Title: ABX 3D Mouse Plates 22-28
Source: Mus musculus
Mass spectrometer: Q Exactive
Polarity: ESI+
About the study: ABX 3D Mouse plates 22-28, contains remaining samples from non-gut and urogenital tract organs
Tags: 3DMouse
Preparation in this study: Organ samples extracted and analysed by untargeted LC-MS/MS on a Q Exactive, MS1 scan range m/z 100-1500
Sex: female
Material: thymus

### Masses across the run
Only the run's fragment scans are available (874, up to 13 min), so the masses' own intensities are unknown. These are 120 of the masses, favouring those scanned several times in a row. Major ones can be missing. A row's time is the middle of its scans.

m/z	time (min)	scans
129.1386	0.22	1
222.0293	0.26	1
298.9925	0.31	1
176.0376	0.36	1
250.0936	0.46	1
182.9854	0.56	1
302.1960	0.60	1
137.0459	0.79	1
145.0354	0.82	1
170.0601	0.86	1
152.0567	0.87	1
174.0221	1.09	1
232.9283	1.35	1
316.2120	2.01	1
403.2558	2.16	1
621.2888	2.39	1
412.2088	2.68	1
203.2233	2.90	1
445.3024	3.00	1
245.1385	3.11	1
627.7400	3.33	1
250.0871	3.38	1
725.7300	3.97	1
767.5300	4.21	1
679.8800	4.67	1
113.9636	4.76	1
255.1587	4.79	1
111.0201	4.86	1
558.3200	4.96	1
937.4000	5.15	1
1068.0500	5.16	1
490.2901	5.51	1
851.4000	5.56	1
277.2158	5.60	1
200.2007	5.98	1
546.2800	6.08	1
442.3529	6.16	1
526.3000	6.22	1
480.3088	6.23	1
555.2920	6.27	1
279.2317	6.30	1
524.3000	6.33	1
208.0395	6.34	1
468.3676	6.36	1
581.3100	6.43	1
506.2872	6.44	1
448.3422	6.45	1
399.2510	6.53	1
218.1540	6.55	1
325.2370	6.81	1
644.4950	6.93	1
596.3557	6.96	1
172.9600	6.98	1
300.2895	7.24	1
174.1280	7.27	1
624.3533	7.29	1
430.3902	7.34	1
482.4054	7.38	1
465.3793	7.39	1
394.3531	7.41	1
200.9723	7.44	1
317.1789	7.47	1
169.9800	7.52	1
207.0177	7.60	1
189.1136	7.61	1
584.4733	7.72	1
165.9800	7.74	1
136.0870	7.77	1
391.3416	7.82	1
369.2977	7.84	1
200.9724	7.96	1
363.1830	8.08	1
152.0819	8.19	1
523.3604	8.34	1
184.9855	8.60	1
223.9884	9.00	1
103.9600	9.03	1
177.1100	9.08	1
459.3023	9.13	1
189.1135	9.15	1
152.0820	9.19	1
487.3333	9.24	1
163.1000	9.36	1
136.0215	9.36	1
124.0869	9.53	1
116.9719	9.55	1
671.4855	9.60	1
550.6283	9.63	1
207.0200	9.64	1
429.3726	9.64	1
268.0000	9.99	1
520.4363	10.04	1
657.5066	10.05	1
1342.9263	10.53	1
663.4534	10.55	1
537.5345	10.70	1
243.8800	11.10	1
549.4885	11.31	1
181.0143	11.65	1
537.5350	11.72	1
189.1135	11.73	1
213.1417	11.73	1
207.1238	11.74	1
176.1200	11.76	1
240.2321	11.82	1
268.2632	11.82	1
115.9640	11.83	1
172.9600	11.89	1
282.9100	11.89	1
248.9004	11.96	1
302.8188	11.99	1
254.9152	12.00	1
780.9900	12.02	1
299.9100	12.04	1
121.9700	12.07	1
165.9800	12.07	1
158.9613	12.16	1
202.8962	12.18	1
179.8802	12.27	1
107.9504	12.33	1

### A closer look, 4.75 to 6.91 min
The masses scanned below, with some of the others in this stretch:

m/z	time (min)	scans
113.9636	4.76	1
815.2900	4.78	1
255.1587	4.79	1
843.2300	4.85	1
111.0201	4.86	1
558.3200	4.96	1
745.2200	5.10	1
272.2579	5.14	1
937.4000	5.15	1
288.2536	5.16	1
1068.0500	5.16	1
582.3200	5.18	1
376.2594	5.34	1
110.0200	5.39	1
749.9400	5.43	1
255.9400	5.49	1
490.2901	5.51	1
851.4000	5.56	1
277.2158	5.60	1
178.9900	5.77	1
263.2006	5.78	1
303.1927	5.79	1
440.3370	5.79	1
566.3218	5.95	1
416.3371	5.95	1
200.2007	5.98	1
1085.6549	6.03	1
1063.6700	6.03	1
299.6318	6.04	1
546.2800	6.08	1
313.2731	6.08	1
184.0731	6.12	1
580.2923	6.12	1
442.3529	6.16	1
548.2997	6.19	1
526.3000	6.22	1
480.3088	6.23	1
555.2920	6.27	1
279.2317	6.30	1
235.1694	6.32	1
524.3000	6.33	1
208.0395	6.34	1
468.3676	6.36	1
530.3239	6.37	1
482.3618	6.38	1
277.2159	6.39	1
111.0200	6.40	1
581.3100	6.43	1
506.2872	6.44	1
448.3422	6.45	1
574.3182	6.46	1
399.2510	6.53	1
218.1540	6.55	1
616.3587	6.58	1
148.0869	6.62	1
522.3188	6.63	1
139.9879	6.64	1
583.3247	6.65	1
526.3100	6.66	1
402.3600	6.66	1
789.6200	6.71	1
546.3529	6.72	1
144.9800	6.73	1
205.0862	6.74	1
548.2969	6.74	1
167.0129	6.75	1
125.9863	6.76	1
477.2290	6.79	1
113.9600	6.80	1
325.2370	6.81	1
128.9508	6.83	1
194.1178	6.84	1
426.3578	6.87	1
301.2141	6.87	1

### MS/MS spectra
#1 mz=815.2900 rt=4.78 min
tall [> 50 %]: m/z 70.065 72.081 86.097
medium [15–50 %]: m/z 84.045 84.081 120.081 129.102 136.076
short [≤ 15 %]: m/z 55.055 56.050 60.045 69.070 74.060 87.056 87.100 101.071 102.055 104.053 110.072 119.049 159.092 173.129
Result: By mass alone: 159.092 C10H11N2+, 136.076 C8H10NO+, 129.102 C6H13N2O+, 120.081 C8H10N+, 110.072 C5H8N3+, 102.055 C4H8NO2+, 101.071 C4H9N2O+, 87.056 C3H7N2O+, 86.097 C5H12N+, 84.081 C5H10N+, 84.045 C4H6NO+, 74.060 C3H8NO+, 72.081 C4H10N+, 70.065 C4H8N+, 69.070 C5H9+, 60.045 C2H6NO+, 56.050 C3H6N+, 55.055 C4H7+. No confident formula. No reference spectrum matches.

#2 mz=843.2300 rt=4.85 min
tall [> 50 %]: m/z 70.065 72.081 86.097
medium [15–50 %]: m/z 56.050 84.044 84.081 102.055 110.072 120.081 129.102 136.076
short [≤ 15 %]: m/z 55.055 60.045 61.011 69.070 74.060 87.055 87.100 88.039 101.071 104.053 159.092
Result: By mass alone: 159.092 C10H11N2+, 136.076 C8H10NO+, 129.102 C6H13N2O+, 120.081 C8H10N+, 110.072 C5H8N3+, 102.055 C4H8NO2+, 101.071 C4H9N2O+, 87.055 C3H7N2O+, 86.097 C5H12N+, 84.081 C5H10N+, 84.044 C4H6NO+, 74.060 C3H8NO+, 72.081 C4H10N+, 70.065 C4H8N+, 69.070 C5H9+, 60.045 C2H6NO+, 56.050 C3H6N+, 55.055 C4H7+. No confident formula. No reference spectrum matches.

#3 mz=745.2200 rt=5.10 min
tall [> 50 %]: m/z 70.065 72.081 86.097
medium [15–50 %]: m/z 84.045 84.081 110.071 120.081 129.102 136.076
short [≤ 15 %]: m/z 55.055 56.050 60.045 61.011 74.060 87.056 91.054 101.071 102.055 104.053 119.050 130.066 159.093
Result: By mass alone: 136.076 C8H10NO+, 129.102 C6H13N2O+, 120.081 C8H10N+, 110.071 C5H8N3+, 102.055 C4H8NO2+, 101.071 C4H9N2O+, 87.056 C3H7N2O+, 86.097 C5H12N+, 84.081 C5H10N+, 84.045 C4H6NO+, 72.081 C4H10N+, 70.065 C4H8N+, 60.045 C2H6NO+, 56.050 C3H6N+, 55.055 C4H7+. Tentative formulas, best first: C33H37N4O16+, score 0.17. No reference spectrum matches.

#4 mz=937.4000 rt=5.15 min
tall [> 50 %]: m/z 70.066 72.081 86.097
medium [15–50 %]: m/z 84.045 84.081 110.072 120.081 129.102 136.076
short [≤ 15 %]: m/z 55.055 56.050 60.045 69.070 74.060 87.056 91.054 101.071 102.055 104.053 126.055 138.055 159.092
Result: By mass alone: 159.092 C10H11N2+, 138.055 C7H8NO2+, 136.076 C8H10NO+, 129.102 C6H13N2O+, 126.055 C6H8NO2+, 120.081 C8H10N+, 110.072 C5H8N3+, 101.071 C4H9N2O+, 87.056 C3H7N2O+, 86.097 C5H12N+, 84.081 C5H10N+, 84.045 C4H6NO+, 72.081 C4H10N+, 70.066 C4H8N+, 60.045 C2H6NO+, 56.050 C3H6N+, 55.055 C4H7+. No confident formula. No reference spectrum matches.

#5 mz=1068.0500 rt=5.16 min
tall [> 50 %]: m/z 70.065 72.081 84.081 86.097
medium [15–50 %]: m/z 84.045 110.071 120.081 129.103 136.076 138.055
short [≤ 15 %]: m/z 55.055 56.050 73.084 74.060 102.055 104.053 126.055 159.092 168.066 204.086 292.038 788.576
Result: By mass alone: 168.066 C8H10NO3+, 159.092 C10H11N2+, 138.055 C7H8NO2+, 136.076 C8H10NO+, 129.103 C6H13N2O+, 126.055 C6H8NO2+, 120.081 C8H10N+, 110.071 C5H8N3+, 102.055 C4H8NO2+, 86.097 C5H12N+, 84.081 C5H10N+, 84.045 C4H6NO+, 74.060 C3H8NO+, 72.081 C4H10N+, 70.065 C4H8N+, 56.050 C3H6N+, 55.055 C4H7+. No confident formula. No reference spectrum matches.

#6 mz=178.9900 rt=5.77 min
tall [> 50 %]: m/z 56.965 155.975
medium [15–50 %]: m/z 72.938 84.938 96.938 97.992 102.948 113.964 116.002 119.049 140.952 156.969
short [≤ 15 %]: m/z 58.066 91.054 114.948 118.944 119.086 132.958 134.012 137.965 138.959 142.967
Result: Reads as inorganic or metal-containing ion.

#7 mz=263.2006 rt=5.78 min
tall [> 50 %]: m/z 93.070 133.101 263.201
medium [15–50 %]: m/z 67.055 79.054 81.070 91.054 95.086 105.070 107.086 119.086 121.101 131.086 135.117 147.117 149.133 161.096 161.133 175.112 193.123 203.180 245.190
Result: Tentatively the lipid FA 17:3;O (C17H28O3, [M+H-H2O]+).
Annotated peaks:
  263.201 C17H27O2+ precursor
  245.190 C17H25O+ (H2O lost)
  203.180 C15H23+ (C2H4O2 lost)
  193.123 C12H17O2+ (C5H10 lost)
  175.112 C12H15O+ (C5H12O lost)
  161.133 C12H17+
  161.096 C11H13O+
  149.133 C11H17+
  147.117 C11H15+
  135.117 C10H15+
  133.101 C10H13+
  131.086 C10H11+
  121.101 C9H13+
  119.086 C9H11+
  107.086 C8H11+
  105.070 C8H9+
  95.086 C7H11+
  93.070 C7H9+
  91.054 C7H7+
  81.070 C6H9+
  79.054 C6H7+
  67.055 C5H7+

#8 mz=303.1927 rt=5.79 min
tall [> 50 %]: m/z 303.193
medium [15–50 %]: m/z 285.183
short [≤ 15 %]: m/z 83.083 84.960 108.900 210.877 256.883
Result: Tentatively the lipid FA 17:3;O (C17H28O3, [M+Na]+). A better scan would help confirm this.
Annotated peaks:
  303.193 C17H28NaO3+ precursor
  285.183 C17H26NaO2+ (H2O lost)

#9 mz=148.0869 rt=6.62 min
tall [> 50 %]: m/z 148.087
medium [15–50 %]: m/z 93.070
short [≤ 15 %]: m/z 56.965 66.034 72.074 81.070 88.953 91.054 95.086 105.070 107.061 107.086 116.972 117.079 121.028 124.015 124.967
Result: Tentative composition C8H10N3+.

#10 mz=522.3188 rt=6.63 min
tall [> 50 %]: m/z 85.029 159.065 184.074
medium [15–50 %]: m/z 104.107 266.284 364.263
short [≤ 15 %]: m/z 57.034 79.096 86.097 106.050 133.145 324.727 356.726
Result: Tentatively the lipid PE O-20:2;O (C25H48NO8P, [M+H]+).
Annotated peaks:
  266.284 C18H36N+
  184.074 C5H15NO4P+
  159.065 C7H11O4+
  104.107 C5H14NO+
  86.097 C5H12N+
  85.029 C4H5O2+
  57.034 C3H5O+

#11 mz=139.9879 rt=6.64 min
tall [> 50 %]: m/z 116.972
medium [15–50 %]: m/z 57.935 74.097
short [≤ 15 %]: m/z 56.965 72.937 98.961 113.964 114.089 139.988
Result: Reads as inorganic or metal-containing ion. A better scan would help confirm this.

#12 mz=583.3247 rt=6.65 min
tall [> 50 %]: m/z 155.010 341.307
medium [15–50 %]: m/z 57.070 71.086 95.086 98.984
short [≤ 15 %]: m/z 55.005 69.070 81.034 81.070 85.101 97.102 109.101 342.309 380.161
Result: Probably LPI 18:0, C27H53O12P, as [M+H-H2O]+.
Annotated peaks:
  341.307 C21H41O3+
  155.010 C3H8O5P+
  109.101 C8H13+
  98.984 H4O4P+
  97.102 C7H13+
  95.086 C7H11+
  85.101 C6H13+
  81.070 C6H9+
  81.034 C5H5O+
  71.086 C5H11+
  69.070 C5H9+
  57.070 C4H9+

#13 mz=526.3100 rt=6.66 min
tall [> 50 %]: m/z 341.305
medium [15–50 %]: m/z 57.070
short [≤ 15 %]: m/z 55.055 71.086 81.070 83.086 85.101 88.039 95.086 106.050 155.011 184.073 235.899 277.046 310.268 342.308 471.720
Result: By mass alone: 106.050 C3H8NO3+, 95.086 C7H11+, 88.039 C3H6NO2+, 85.101 C6H13+, 83.086 C6H11+, 81.070 C6H9+, 71.086 C5H11+, 57.070 C4H9+, 55.055 C4H7+. No confident formula. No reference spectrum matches.

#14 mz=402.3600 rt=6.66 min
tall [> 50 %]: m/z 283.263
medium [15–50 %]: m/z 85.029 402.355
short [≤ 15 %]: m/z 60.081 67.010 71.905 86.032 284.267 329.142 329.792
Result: Tentative composition C23H48NO4+.
Annotated peaks:
  402.355 C23H48NO4+ precursor
  283.263 C18H35O2+
  85.029 C4H5O2+

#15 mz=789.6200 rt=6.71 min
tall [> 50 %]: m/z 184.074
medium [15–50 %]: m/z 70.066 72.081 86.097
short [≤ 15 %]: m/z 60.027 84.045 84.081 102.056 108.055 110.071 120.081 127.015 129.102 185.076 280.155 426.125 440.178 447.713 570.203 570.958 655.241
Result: Tentative composition C44H87NO8P+. The selected precursor is its M+1 isotope peak.

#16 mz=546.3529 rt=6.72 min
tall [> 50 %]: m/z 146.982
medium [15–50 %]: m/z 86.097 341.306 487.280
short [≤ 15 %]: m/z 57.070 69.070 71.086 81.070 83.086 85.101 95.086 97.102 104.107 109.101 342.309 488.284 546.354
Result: Likely formula C26H54NO7P ([M+Na]+, ion C26H54NNaO7P+).
Annotated peaks:
  546.354 C26H54NNaO7P+ precursor
  487.280 C23H45NaO7P+ (C3H9N lost)
  341.306 C21H41O3+
  146.982 C2H5NaO4P+
  109.101 C8H13+
  104.107 C5H14NO+
  95.086 C7H11+
  86.097 C5H12N+
  85.101 C6H13+
  83.086 C6H11+
  81.070 C6H9+
  71.086 C5H11+
  57.070 C4H9+

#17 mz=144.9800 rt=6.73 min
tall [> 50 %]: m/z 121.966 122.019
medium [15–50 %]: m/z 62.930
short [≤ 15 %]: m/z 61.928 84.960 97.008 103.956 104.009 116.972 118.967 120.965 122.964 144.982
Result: Reads as inorganic or metal-containing ion.

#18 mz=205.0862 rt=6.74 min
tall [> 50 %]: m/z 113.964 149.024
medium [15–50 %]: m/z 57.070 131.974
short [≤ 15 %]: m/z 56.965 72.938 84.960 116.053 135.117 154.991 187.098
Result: Composition C12H13O3+; not identified further. Some main peaks are unassigned, so the spectrum may be mixed.

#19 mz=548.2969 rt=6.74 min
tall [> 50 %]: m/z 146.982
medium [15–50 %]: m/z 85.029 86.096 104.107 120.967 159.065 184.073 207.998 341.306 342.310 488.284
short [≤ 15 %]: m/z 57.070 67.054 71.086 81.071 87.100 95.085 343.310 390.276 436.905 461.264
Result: Tentatively the lipid LPS 18:0 (C24H48NO9P, [M+Na]+).
Annotated peaks:
  461.264 C21H43NaO7P+ (C3H5NO2 lost)
  390.276 C20H41NO4P+
  341.306 C21H41O3+
  207.998 C3H8NNaO6P+
  159.065 C7H11O4+
  146.982 C2H5NaO4P+
  104.107 C5H14NO+
  95.085 C7H11+
  86.096 C5H12N+
  85.029 C4H5O2+
  81.071 C6H9+
  71.086 C5H11+
  67.054 C5H7+
  57.070 C4H9+

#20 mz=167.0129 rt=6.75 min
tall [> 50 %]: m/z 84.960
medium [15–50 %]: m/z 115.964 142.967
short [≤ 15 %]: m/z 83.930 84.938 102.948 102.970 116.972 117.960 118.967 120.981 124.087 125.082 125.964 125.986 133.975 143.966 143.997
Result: Reads as inorganic or metal-containing ion.

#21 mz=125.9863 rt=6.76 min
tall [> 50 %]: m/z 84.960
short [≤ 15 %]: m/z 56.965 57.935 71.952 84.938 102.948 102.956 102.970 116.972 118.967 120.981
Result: Reads as inorganic or metal-containing ion.

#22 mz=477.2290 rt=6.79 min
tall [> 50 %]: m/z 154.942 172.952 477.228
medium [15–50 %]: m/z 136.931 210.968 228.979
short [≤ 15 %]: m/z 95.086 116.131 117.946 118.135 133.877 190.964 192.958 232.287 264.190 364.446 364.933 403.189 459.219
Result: Neutral losses: H2O to 459.219. By mass alone: 95.086 C7H11+. No confident formula. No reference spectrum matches.

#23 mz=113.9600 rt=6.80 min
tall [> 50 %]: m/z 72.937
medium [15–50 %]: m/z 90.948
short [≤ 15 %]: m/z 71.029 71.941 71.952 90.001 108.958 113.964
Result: Reads as inorganic or metal-containing ion.

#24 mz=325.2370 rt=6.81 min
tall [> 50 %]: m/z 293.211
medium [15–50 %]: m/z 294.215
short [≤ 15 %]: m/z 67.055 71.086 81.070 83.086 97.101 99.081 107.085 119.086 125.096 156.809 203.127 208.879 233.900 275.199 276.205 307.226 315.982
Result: Tentatively the lipid FA 18:3;O2 methyl ester (C19H32O4, [M+H]+).
Annotated peaks:
  307.226 C19H31O3+ (H2O lost)
  293.211 C18H29O3+ (CH4O lost)
  125.096 C8H13O+
  99.081 C6H11O+
  97.101 C7H13+
  83.086 C6H11+
  71.086 C5H11+

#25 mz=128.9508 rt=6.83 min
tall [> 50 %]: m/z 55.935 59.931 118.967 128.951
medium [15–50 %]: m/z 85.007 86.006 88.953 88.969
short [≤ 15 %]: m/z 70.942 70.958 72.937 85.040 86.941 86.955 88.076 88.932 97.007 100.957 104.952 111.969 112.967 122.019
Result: Reads as inorganic or metal-containing ion.

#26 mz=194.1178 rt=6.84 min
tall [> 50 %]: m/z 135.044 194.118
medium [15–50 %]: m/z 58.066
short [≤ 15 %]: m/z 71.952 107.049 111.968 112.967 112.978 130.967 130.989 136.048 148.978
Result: Likely formula C11H16NO2 ([M]+, ion C11H16NO2+).
Annotated peaks:
  194.118 C11H16NO2+ precursor
  135.044 C8H7O2+ (C3H9N lost)
  107.049 C7H7O+ (C4H9NO lost)
  58.066 C3H8N+
Candidates for C11H16NO2 [M]+, with the chance of each:
  (4-carboxyphenyl)methyl-trimethylazanium, C[N+](C)(C)Cc1ccc(C(=O)O)cc1 48%
  (3-carboxyphenyl)methyl-trimethylazanium, C[N+](C)(C)Cc1cccc(C(=O)O)c1 3%
  not listed 49%

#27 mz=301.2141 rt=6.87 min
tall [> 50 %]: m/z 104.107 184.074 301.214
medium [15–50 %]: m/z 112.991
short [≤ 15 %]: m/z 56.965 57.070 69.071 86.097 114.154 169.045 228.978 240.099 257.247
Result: By mass alone: 86.097 C5H12N+, 57.070 C4H9+. No confident formula. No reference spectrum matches.

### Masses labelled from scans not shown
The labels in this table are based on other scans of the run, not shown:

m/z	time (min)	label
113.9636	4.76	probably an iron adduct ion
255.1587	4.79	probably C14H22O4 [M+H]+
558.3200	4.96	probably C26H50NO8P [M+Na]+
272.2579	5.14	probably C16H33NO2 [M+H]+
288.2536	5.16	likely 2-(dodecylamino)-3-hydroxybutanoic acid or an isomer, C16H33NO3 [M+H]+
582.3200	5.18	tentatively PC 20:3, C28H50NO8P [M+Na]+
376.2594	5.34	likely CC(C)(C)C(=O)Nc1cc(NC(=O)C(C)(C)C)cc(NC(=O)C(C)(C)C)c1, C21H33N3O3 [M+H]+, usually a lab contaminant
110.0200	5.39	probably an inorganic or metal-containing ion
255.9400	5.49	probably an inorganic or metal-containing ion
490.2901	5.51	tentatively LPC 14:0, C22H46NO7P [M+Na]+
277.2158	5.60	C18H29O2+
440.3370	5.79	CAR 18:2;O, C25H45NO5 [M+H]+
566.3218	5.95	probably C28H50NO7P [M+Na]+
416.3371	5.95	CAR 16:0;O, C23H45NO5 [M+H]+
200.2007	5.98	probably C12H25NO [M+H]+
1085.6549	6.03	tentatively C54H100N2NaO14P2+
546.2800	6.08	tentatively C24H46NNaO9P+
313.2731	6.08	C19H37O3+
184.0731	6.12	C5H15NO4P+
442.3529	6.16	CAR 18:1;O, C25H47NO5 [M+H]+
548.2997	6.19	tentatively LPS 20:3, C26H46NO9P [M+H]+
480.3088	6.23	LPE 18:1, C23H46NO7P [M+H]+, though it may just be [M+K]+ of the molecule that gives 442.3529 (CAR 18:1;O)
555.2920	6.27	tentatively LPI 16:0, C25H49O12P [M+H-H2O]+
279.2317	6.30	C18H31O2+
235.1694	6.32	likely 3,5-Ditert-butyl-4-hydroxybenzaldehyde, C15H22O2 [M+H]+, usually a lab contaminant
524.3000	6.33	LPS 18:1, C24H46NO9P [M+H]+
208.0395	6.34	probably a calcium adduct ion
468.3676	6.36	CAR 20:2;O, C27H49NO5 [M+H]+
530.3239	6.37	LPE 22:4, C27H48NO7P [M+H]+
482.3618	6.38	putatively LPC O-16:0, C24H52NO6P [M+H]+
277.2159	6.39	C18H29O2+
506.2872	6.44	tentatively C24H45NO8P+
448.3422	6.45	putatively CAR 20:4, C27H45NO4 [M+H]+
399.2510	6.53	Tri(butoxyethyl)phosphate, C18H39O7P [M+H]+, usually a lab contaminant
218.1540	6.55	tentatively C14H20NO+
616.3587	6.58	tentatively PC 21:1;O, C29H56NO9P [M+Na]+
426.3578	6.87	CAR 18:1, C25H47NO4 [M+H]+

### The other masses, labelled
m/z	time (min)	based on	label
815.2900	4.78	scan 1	no label
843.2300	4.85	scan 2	no label
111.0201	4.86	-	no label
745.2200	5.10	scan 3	no label
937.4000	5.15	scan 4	no label
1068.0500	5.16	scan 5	no label
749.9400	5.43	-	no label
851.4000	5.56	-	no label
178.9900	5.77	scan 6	probably an inorganic or metal-containing ion
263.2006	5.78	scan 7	tentatively FA 17:3;O, C17H28O3 [M+H-H2O]+
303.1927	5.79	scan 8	tentatively FA 17:3;O, C17H28O3 [M+Na]+
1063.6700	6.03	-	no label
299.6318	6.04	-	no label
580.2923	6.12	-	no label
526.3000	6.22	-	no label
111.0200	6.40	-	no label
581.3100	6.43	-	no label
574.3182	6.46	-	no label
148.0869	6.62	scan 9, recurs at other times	tentatively C8H10N3+ (perhaps background, or a peak's tail)
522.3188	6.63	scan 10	tentatively PE O-20:2;O, C25H48NO8P [M+H]+
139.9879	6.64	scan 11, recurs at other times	probably an inorganic or metal-containing ion (perhaps background, or a peak's tail)
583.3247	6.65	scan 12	likely LPI 18:0, C27H53O12P [M+H-H2O]+
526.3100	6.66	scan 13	no label
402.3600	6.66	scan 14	tentatively C23H48NO4+
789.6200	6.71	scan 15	perhaps an isotope peak of C44H87NO8P+
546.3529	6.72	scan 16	probably C26H54NO7P [M+Na]+
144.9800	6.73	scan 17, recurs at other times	probably an inorganic or metal-containing ion (perhaps background, or a peak's tail)
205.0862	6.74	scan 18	probably C12H13O3+ (the spectrum may be mixed)
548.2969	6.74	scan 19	tentatively LPS 18:0, C24H48NO9P [M+Na]+
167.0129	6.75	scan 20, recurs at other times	probably an inorganic or metal-containing ion (perhaps background, or a peak's tail)
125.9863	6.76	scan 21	probably an inorganic or metal-containing ion
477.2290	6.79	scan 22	no label
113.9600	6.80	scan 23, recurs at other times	probably an inorganic or metal-containing ion (perhaps background, or a peak's tail)
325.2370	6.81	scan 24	tentatively FA 18:3;O2 methyl ester, C19H32O4 [M+H]+
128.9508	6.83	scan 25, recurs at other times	probably an inorganic or metal-containing ion (perhaps background, or a peak's tail)
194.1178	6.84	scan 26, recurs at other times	probably C11H16NO2 [M]+ (perhaps background, or a peak's tail)
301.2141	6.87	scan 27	no label